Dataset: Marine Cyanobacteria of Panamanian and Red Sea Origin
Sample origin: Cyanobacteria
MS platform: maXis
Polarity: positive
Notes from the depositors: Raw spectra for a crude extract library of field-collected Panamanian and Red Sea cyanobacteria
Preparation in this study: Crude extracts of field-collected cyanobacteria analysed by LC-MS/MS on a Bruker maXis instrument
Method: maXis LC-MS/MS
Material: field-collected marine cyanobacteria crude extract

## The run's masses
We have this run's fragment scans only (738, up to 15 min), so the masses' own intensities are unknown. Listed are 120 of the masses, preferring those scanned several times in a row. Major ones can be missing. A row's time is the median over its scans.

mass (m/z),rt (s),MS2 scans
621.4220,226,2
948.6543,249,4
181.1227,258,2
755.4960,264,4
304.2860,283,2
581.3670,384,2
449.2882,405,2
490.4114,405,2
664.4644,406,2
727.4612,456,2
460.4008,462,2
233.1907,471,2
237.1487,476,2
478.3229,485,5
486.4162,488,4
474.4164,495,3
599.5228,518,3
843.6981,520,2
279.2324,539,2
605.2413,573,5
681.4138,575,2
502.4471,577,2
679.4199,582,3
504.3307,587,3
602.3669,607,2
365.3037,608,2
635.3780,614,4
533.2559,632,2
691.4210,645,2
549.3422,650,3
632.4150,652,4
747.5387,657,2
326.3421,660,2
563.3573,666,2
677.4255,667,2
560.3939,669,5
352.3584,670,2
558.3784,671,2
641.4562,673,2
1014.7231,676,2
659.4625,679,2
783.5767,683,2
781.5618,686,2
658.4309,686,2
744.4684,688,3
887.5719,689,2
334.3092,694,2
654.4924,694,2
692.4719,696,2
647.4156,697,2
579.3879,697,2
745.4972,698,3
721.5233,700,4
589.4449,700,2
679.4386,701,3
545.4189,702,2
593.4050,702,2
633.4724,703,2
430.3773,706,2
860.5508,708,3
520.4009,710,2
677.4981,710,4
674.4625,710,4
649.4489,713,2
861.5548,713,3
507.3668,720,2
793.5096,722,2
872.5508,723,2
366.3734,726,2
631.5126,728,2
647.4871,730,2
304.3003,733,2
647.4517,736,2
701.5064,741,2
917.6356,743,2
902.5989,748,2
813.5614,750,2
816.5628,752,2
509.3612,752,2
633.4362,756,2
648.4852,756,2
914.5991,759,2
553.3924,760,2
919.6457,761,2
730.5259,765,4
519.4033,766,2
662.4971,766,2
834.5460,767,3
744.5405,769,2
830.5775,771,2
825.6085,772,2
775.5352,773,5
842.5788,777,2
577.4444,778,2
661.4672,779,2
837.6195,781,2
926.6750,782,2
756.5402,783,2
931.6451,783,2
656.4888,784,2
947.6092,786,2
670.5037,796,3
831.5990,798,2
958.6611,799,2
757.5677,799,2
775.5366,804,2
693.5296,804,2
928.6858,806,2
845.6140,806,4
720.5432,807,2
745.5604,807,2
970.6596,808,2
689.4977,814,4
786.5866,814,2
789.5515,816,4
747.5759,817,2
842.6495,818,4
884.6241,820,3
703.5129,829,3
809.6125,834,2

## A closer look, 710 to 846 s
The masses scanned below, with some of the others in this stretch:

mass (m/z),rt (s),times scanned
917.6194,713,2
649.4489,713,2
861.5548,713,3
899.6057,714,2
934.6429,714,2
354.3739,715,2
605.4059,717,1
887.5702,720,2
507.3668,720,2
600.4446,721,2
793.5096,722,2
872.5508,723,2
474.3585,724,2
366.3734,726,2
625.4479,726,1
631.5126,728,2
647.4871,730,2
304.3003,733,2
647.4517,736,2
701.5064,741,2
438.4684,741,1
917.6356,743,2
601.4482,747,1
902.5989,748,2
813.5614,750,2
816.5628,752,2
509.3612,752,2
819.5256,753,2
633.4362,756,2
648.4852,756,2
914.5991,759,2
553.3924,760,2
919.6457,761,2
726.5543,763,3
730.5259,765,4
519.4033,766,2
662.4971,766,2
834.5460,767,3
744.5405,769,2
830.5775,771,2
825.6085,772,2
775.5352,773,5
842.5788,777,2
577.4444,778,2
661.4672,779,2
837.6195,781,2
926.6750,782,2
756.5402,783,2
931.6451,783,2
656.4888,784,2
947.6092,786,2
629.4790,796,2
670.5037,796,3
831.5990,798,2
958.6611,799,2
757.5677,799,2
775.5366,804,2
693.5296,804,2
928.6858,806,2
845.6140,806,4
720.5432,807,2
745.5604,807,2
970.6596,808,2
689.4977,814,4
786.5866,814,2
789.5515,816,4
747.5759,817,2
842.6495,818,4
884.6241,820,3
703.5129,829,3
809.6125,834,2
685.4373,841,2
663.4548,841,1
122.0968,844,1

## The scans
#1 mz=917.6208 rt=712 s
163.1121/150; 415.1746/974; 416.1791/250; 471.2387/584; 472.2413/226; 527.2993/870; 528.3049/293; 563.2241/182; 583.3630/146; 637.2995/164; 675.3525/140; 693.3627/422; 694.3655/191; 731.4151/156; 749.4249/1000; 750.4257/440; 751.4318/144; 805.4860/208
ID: Tentatively CC(C)(C)c1cc(CCC(=O)OCC(CO)(COC(=O)CCc2cc(C(C)(C)C)c(O)c(C(C)(C)C)c2)COC(=O)CCc2cc(C(C)(C)C)c(O)c(C(C)(C)C)c2)cc(C(C)(C)C)c1O (C56H84O10, [M+H]+).
Ranked candidates for C56H84O10 [M+H]+: CC(C)(C)c1cc(CCC(=O)OCC(CO)(COC(=O)CCc2cc(C(C)(C)C)c(O)c(C(C)(C)C)c2)COC(=O)CCc2cc(C(C)(C)C)c(O)c(C(C)(C)C)c2)cc(C(C)(C)C)c1O, p=66% | not listed, p=34%
Peak assignments: 163.1121 C11H15O+ | 415.1746 C23H27O7+ | 471.2387 C27H35O7+ | 527.2993 C31H43O7+ | 563.2241 C32H35O9+ | 583.3630 C35H51O7+ | 637.2995 C36H45O10+ | 675.3525 C40H51O9+ | 693.3627 C40H53O10+ | 731.4151 C44H59O9+ loss of C12H26O | 749.4249 C44H61O10+ loss of C12H24 | 805.4860 C48H69O10+ loss of C8H16

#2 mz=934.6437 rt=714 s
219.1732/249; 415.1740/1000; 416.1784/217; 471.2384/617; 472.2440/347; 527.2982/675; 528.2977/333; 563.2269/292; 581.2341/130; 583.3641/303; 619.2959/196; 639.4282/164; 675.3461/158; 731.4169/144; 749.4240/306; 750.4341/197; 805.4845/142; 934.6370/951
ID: Appears at about the same time as scan 1, and the two masses fit one molecule, C56H84O10, as [M+H]+ there and [M+NH4]+ here. So this ion is probably C56H88NO10+.
Peak assignments: 219.1732 C15H23O+ | 471.2384 C27H35O7+ | 472.2440 C30H34NO4+ | 527.2982 C31H43O7+ | 528.2977 C30H42NO7+ | 581.2341 C32H37O10+ | 583.3641 C35H51O7+ | 639.4282 C39H59O7+ | 749.4240 C44H61O10+ loss of C12H27N | 805.4845 C48H69O10+ loss of C8H19N | 934.6370 precursor

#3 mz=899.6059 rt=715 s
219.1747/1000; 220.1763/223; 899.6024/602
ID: Elutes with scan 1, and the two masses fit one molecule, C56H84O10, as [M+H]+ there and [M+H-H2O]+ here. The ion is then C56H83O9+.
Ranked candidates for C56H84O10 [M+H-H2O]+: CC(C)(C)c1cc(CCC(=O)OCC(CO)(COC(=O)CCc2cc(C(C)(C)C)c(O)c(C(C)(C)C)c2)COC(=O)CCc2cc(C(C)(C)C)c(O)c(C(C)(C)C)c2)cc(C(C)(C)C)c1O, p=32% | not listed, p=68%
Peak assignments: 219.1747 C15H23O+ | 899.6024 precursor

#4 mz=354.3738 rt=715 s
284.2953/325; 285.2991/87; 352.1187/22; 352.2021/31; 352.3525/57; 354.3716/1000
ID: Likely amylamine-C18:0, CCCCCCCCCCCCCCCCCC(=O)NCCCCC or a close isomer (C23H47NO, [M+H]+).
Ranked candidates for C23H47NO [M+H]+: amylamine-C18:0, CCCCCCCCCCCCCCCCCC(=O)NCCCCC, p=28% | N-(3-methylbutyl)octadecanamide, CCCCCCCCCCCCCCCCCC(=O)NCCC(C)C, p=7% | N-pentan-3-yloctadecanamide, CCCCCCCCCCCCCCCCCC(=O)NC(CC)CC, p=4% | not listed, p=61%
Peak assignments: 284.2953 C18H38NO+ loss of C5H10 | 354.3716 precursor

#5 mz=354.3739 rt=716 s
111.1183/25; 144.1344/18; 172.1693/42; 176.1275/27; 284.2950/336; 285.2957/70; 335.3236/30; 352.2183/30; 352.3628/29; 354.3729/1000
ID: C23H48NO+; most likely C23H47NO as [M+H]+. No structure assigned.
Ranked candidates for C23H47NO [M+H]+: amylamine-C18:0, CCCCCCCCCCCCCCCCCC(=O)NCCCCC, p=14% | N-(3-methylbutyl)octadecanamide, CCCCCCCCCCCCCCCCCC(=O)NCCC(C)C, p=4% | not listed, p=82%
Peak assignments: 111.1183 C8H15+ | 172.1693 C10H22NO+ loss of C13H26 | 284.2950 C18H38NO+ loss of C5H10 | 354.3729 precursor

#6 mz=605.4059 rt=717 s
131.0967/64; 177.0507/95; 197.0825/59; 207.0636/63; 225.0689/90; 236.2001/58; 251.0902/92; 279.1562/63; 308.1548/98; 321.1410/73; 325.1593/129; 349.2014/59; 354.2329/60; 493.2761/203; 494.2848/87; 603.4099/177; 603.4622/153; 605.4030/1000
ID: Best ion formula, uncertain: C33H58NaO8+. This scan alone may not settle the call.

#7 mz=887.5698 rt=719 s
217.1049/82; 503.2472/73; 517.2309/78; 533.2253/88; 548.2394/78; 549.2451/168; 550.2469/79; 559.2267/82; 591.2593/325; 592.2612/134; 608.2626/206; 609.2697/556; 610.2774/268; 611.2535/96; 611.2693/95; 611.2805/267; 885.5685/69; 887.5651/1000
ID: Best ion formula, uncertain: C55H75N4O6+.
Ranked candidates for C55H74N4O6 [M+H]+: Bacteriochlorophyll B, CC=C1c2cc3[nH]c4c(c3C)C(=O)C(C(=O)OC)c4c3nc(cc4[nH]c(cc(n2)C1C)c(C(C)=O)c4C)C(C)C3CCC(=O)OCC=C(C)CCCC(C)CCCC(C)CCCC(C)C, p=14% | C=Cc1c2[nH]c(c1C)C=C1NC(=C3c4[nH]c(c(C)c4C(=O)C3C(=O)OC)C=c3[nH]c(c(C=O)c3CC)=C2)C(CCC(=O)OCC=C(C)CCCC(C)CCCC(C)CCCC(C)C)C1C, p=5% | C=Cc1c(=CO)c2cc3nc(c4c5nc(cc6[nH]c(cc1[nH]2)c(C)c6CC)=C(C)C5=C(O)C4C(=O)OC)C(CCC(=O)OCC=C(C)CCCC(C)CCCC(C)CCCC(C)C)C3C, p=3% | C=Cc1c(C)c2cc3nc(c4c5[nH]c(cc6nc(cc1[nH]2)C(=CO)C6CC)c(C)c5C(=O)C4C(=O)OC)C(CCC(=O)OCC=C(C)CCCC(C)CCCC(C)CCCC(C)C)C3C, p=3% | not listed, p=75%
Peak assignments: 517.2309 C30H33N2O6+ | 548.2394 C35H34NO5+ | 559.2267 C35H31N2O5+ | 591.2593 C35H35N4O5+ | 609.2697 C35H37N4O6+ | 611.2805 C35H39N4O6+ | 887.5651 precursor

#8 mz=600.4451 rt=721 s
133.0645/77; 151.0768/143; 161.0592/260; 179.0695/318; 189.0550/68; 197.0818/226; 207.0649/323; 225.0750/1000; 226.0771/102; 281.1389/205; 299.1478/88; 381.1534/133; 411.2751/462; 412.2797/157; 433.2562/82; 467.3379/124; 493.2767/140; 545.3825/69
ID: Best ion formula, uncertain: C33H62NO8+. Another ion of the same compound would help confirm this.
Peak assignments: 133.0645 C9H9O+ | 151.0768 C9H11O2+ | 161.0592 C10H9O2+ | 179.0695 C10H11O3+ | 189.0550 C11H9O3+ | 197.0818 C10H13O4+ | 207.0649 C11H11O4+ | 225.0750 C11H13O5+ | 281.1389 C15H21O5+ | 299.1478 C15H23O6+ | 411.2751 C23H39O6+ loss of C10H23NO2 | 467.3379 C27H47O6+ loss of C6H15NO2

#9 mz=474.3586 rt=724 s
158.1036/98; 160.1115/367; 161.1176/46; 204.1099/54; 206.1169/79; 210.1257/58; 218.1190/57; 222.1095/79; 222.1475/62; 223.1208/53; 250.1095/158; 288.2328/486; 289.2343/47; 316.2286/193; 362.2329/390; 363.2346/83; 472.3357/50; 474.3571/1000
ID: Best ion formula, uncertain: C29H48NO4+. Likely class: Piperidines.
Peak assignments: 160.1115 C11H14N+ | 206.1169 C12H16NO2+ | 218.1190 C13H16NO2+ | 222.1475 C13H20NO2+ | 250.1095 C13H16NO4+ | 288.2328 C19H30NO+ loss of C10H18O3 | 316.2286 C20H30NO2+ loss of C9H18O2 | 362.2329 C21H32NO4+ loss of C8H16 | 474.3571 precursor

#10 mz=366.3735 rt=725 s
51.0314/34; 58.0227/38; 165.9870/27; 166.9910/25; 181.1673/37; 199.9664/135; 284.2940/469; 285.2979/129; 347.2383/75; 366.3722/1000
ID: Best ion formula, uncertain: C24H48NO+. This scan alone may not settle the call.
Ranked candidates for C24H47NO [M+H]+: N-cyclohexyloctadecanamide, CCCCCCCCCCCCCCCCCC(=O)NC1CCCCC1, p=26% | N-cyclohexyl-7-ethyl-2-pentylundecanamide, CCCCCC(CCCCC(CC)CCCC)C(=O)NC1CCCCC1, p=3% | not listed, p=71%
Peak assignments: 284.2940 C18H38NO+ loss of C6H10 | 366.3722 precursor

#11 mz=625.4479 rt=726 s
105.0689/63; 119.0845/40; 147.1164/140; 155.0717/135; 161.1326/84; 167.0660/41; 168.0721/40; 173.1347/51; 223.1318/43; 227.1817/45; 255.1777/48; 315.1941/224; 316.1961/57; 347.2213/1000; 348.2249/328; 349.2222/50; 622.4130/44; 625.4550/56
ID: Best ion formula, uncertain: C39H61O6+.
Peak assignments: 105.0689 C8H9+ | 119.0845 C9H11+ | 147.1164 C11H15+ | 155.0717 C8H11O3+ | 161.1326 C12H17+ | 223.1318 C13H19O3+ | 227.1817 C17H23+ | 315.1941 C20H27O3+ | 347.2213 C21H31O4+

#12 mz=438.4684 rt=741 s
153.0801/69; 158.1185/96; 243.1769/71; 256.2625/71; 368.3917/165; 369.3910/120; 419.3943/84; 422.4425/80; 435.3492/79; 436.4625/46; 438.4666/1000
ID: Tentatively N-pentyltetracosanamide, CCCCCCCCCCCCCCCCCCCCCCCC(=O)NCCCCC or a related isomer (C29H59NO, [M+H]+).

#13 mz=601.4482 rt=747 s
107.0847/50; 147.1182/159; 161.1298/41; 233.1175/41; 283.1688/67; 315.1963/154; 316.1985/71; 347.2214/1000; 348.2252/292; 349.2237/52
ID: Best ion formula, uncertain: C37H61O6+.
Peak assignments: 107.0847 C8H11+ | 147.1182 C11H15+ | 233.1175 C14H17O3+ | 283.1688 C19H23O2+ | 315.1963 C20H27O3+ | 347.2214 C21H31O4+

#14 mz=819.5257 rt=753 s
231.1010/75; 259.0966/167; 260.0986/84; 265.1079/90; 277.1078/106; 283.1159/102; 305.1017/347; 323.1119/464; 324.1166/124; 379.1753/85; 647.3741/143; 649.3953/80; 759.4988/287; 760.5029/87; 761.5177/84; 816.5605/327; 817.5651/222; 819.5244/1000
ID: C44H76NaO12+; most likely C44H76O12 as [M+Na]+. No structure assigned.
Peak assignments: 647.3741 C34H56NaO10+ loss of C10H20O2 | 759.4988 C42H72NaO10+ loss of C2H4O2 | 819.5244 precursor

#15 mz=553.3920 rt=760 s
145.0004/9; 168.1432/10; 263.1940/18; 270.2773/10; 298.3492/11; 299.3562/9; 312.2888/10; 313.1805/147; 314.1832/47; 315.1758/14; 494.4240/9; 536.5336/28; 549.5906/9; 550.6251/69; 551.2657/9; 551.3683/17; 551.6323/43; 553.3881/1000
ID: Ion formula C30H58NaO5S+; adduct and structure open. Another ion of the same compound would help confirm this.

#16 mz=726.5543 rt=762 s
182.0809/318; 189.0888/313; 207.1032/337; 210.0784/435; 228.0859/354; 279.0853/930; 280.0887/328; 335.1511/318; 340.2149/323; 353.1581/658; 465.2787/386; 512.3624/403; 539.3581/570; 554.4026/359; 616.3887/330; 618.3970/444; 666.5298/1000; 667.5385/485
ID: Best ion formula, uncertain: C41H76NO9+.
Peak assignments: 182.0809 C9H12NO3+ | 207.1032 C12H15O3+ | 210.0784 C10H12NO4+ | 228.0859 C10H14NO5+ | 279.0853 C14H15O6+ | 335.1511 C18H23O6+ | 340.2149 C18H30NO5+ | 353.1581 C18H25O7+ | 512.3624 C28H50NO7+ | 539.3581 C30H51O8+ loss of C11H25NO | 554.4026 C31H56NO7+ loss of C10H20O2 | 666.5298 C39H72NO7+ loss of C2H4O2

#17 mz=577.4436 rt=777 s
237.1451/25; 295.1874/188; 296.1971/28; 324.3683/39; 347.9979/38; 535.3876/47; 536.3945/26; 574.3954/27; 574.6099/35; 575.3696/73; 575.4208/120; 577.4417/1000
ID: Best ion formula, uncertain: C35H61O6+. This scan alone may not settle the call.

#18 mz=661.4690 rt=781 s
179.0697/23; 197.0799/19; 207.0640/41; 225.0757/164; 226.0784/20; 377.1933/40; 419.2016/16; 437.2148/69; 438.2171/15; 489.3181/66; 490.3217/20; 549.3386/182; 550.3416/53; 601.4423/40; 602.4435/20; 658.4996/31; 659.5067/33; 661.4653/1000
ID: Best ion formula, uncertain: C37H66NaO8+.
Peak assignments: 377.1933 C19H30NaO6+ | 419.2016 C21H32NaO7+ | 437.2148 C21H34NaO8+ | 489.3181 C27H46NaO6+ loss of C10H20O2 | 549.3386 C29H50NaO8+ loss of C8H16 | 601.4423 C35H62NaO6+ loss of C2H4O2 | 661.4653 precursor

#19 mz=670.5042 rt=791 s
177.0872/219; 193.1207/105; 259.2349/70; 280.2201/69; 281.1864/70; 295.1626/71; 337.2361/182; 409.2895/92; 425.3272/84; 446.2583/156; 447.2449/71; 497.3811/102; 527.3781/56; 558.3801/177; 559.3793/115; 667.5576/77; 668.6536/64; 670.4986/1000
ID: Best ion formula, uncertain: C41H68NO6+. Another ion of the same compound would help confirm this.
Peak assignments: 193.1207 C12H17O2+ | 337.2361 C20H33O4+ | 425.3272 C25H45O5+ | 446.2583 C25H36NO6+ | 497.3811 C29H53O6+ loss of C12H15N | 527.3781 C33H51O5+ loss of C8H17NO | 558.3801 C33H52NO6+ loss of C8H16 | 670.4986 precursor

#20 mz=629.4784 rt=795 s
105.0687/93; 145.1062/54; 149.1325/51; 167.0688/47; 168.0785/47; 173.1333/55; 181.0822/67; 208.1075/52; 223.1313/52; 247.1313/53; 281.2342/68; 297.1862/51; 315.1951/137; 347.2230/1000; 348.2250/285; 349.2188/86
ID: Best ion formula, uncertain: C39H65O6+.
Peak assignments: 105.0687 C8H9+ | 149.1325 C11H17+ | 167.0688 C9H11O3+ | 173.1333 C13H17+ | 223.1313 C13H19O3+ | 247.1313 C15H19O3+ | 297.1862 C20H25O2+ | 315.1951 C20H27O3+ | 347.2230 C21H31O4+

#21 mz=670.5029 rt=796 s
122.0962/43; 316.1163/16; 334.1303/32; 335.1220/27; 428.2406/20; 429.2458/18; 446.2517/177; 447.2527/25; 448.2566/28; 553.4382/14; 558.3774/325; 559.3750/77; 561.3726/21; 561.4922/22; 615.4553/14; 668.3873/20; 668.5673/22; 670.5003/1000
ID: Best ion formula, uncertain: C41H68NO6+. Another ion of the same compound would help confirm this.
Peak assignments: 122.0962 C8H12N+ | 316.1163 C17H18NO5+ | 334.1303 C17H20NO6+ | 428.2406 C25H34NO5+ | 446.2517 C25H36NO6+ | 553.4382 C40H57O+ | 558.3774 C33H52NO6+ loss of C8H16 | 561.4922 C36H65O4+ loss of C5H3NO2 | 615.4553 C38H63O6+ loss of C3H5N | 670.5003 precursor

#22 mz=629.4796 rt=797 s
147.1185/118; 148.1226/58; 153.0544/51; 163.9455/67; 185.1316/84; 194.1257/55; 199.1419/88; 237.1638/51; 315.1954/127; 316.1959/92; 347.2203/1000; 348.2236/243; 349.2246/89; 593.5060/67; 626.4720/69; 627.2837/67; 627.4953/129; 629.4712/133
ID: Best ion formula, uncertain: C39H65O6+. This scan alone may not settle the call.
Peak assignments: 147.1185 C11H15+ | 153.0544 C8H9O3+ | 185.1316 C14H17+ | 237.1638 C18H21+ | 315.1954 C20H27O3+ | 347.2203 C21H31O4+ | 629.4712 precursor

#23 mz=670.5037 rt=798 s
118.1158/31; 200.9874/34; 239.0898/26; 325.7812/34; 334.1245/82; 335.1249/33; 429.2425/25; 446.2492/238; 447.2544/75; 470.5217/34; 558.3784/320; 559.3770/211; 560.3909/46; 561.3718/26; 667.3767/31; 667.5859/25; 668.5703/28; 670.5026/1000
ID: Best ion formula, uncertain: C41H68NO6+. Another ion of the same compound would help confirm this.
Peak assignments: 239.0898 C12H15O5+ | 446.2492 C25H36NO6+ | 558.3784 C33H52NO6+ loss of C8H16 | 560.3909 C33H54NO6+ loss of C8H14 | 670.5026 precursor

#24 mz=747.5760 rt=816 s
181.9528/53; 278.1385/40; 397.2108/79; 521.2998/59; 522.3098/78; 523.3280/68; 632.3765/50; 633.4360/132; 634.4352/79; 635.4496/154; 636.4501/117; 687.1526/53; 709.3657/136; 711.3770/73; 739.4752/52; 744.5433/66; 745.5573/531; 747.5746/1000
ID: Best ion formula, uncertain: C41H81NO8P+. What was isolated is the M+1 isotope of that ion.

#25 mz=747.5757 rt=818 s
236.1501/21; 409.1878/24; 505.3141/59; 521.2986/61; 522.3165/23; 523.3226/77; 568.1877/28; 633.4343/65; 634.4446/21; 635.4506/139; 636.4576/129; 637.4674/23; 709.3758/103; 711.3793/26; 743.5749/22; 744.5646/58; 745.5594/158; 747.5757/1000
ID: Best ion formula, uncertain: C41H81NO8P+. What was isolated is the M+1 isotope of that ion.

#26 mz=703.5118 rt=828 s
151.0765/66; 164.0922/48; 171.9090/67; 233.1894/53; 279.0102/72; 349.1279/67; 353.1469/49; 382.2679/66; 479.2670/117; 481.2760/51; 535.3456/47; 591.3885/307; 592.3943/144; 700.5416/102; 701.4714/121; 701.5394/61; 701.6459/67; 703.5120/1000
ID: Tentatively tetrakis(2-ethylhexyl) benzene-1,2,4,5-tetracarboxylate, CCCCC(CC)COC(=O)c1cc(C(=O)OCC(CC)CCCC)c(C(=O)OCC(CC)CCCC)cc1C(=O)OCC(CC)CCCC or a related isomer (C42H70O8, [M+H]+).
Peak assignments: 151.0765 C9H11O2+ | 233.1894 C16H25O+ | 349.1279 C18H21O7+ | 479.2670 C26H39O8+ | 481.2760 C26H41O8+ | 591.3885 C34H55O8+ loss of C8H16 | 703.5120 precursor

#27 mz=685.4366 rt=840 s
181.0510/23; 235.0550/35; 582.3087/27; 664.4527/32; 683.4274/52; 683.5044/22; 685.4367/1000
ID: Ion formula C42H63NaO4P+; adduct and structure open. Another ion of the same compound would help confirm this.

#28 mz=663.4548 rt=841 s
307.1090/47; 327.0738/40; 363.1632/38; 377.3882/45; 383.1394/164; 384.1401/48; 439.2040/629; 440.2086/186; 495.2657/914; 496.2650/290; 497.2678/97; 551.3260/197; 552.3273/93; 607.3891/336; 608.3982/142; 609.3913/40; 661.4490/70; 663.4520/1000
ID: Likely Tris(2,4-di-tert-butylphenyl)phosphate, CC(C)(C)c1ccc(OP(=O)(Oc2ccc(C(C)(C)C)cc2C(C)(C)C)Oc2ccc(C(C)(C)C)cc2C(C)(C)C)c(C(C)(C)C)c1 (C42H63O4P, [M+H]+). Likely class: Organic phosphoric acids and derivatives.
Ranked candidates for C42H63O4P [M+H]+: Tris(2,4-di-tert-butylphenyl)phosphate, CC(C)(C)c1ccc(OP(=O)(Oc2ccc(C(C)(C)C)cc2C(C)(C)C)Oc2ccc(C(C)(C)C)cc2C(C)(C)C)c(C(C)(C)C)c1, p=83% | not listed, p=17%
Peak assignments: 383.1394 C22H24O4P+ | 439.2040 C26H32O4P+ | 495.2657 C30H40O4P+ loss of C12H24 | 551.3260 C34H48O4P+ loss of C8H16 | 607.3891 C38H56O4P+ loss of C4H8 | 663.4520 precursor

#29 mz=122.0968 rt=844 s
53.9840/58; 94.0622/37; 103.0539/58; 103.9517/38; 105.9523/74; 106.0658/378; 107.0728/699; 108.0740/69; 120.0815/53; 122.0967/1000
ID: Tentatively N,N-Dimethylaniline, CN(C)c1ccccc1 (C8H11N, [M+H]+). Likely class: Pyridines and derivatives.
Ranked candidates for C8H11N [M+H]+: N,N-Dimethylaniline, CN(C)c1ccccc1, p=58% | 2,4,6-Trimethylpyridine, Cc1cc(C)nc(C)c1, p=5% | not listed, p=37%
Peak assignments: 106.0658 C7H8N+ loss of CH4 | 122.0967 precursor

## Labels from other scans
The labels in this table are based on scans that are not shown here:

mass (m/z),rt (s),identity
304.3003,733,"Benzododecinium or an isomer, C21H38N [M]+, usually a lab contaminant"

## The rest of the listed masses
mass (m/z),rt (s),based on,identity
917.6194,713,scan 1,"tentatively CC(C)(C)c1cc(CCC(=O)OCC(CO)(COC(=O)CCc2cc(C(C)(C)C)c(O)c(C(C)(C)C)c2)COC(=O)CCc2cc(C(C)(C)C)c(O)c(C(C)(C)C)c2)cc(C(C)(C)C)c1O, C56H84O10 [M+H]+, usually a lab contaminant"
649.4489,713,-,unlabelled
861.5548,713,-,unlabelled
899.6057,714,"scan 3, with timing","probably [M+H-H2O]+ of the molecule that gives 917.6194 (C56H84O10), usually a lab contaminant"
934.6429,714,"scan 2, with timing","probably [M+NH4]+ of the molecule that gives 917.6194 (C56H84O10), usually a lab contaminant"
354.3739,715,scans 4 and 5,"likely amylamine-C18:0 or an isomer, C23H47NO [M+H]+"
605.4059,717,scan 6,tentatively C33H58NaO8+
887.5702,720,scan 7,tentatively C55H75N4O6+
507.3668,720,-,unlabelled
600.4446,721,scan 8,tentatively C33H62NO8+
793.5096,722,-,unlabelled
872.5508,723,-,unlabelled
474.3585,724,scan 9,tentatively C29H48NO4+
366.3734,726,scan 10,tentatively C24H48NO+
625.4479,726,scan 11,tentatively C39H61O6+
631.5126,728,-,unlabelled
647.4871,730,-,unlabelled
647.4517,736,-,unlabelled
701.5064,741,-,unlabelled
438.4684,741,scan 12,"tentatively N-pentyltetracosanamide or an isomer, C29H59NO [M+H]+"
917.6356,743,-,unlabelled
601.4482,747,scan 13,tentatively C37H61O6+
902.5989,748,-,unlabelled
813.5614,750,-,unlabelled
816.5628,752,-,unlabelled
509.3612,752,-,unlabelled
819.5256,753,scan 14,probably C44H76O12 [M+Na]+
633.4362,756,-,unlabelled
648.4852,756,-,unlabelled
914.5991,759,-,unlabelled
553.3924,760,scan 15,probably C30H58NaO5S+
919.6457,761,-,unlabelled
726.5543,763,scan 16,tentatively C41H76NO9+
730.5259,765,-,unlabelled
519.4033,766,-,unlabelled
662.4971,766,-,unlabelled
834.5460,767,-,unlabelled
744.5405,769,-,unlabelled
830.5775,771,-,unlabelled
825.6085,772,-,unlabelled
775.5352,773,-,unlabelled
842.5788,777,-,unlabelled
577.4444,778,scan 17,tentatively C35H61O6+
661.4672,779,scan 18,tentatively C37H66NaO8+
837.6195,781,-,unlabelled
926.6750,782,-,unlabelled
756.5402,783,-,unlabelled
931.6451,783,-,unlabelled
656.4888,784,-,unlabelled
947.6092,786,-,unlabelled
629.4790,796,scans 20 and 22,tentatively C39H65O6+
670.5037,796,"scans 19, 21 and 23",tentatively C41H68NO6+
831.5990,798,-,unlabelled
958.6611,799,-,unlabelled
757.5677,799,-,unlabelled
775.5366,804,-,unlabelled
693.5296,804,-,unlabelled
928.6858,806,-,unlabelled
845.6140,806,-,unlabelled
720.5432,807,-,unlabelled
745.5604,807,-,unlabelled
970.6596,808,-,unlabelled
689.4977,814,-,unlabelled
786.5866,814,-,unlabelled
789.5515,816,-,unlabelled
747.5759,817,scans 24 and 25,perhaps an isotope peak of C41H81NO8P+
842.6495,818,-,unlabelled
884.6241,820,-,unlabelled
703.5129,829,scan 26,"tentatively tetrakis(2-ethylhexyl) benzene-1,2,4,5-tetracarboxylate or an isomer, C42H70O8 [M+H]+"
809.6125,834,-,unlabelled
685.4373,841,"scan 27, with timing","probably [M+Na]+ of the molecule that gives 663.4548 (likely Tris(2,4-di-tert-butylphenyl)phosphate), usually a lab contaminant"
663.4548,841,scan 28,"likely Tris(2,4-di-tert-butylphenyl)phosphate, C42H63O4P [M+H]+, usually a lab contaminant"
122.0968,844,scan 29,"tentatively N,N-Dimethylaniline, C8H11N [M+H]+, usually a lab contaminant"

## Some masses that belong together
- At 713 s, 3 masses probably come from one molecule, tentatively CC(C)(C)c1cc(CCC(=O)OCC(CO)(COC(=O)CCc2cc(C(C)(C)C)c(O)c(C(C)(C)C)c2)COC(=O)CCc2cc(C(C)(C)C)c(O)c(C(C)(C)C)c2)cc(C(C)(C)C)c1O (C56H84O10), usually a lab contaminant: 917.6194 [M+H]+, 934.6429 [M+NH4]+ and 899.6057 [M+H-H2O]+.
- At 841 s, 2 masses probably come from one molecule, likely Tris(2,4-di-tert-butylphenyl)phosphate (C42H63O4P), usually a lab contaminant: 663.4548 [M+H]+ and 685.4373 [M+Na]+.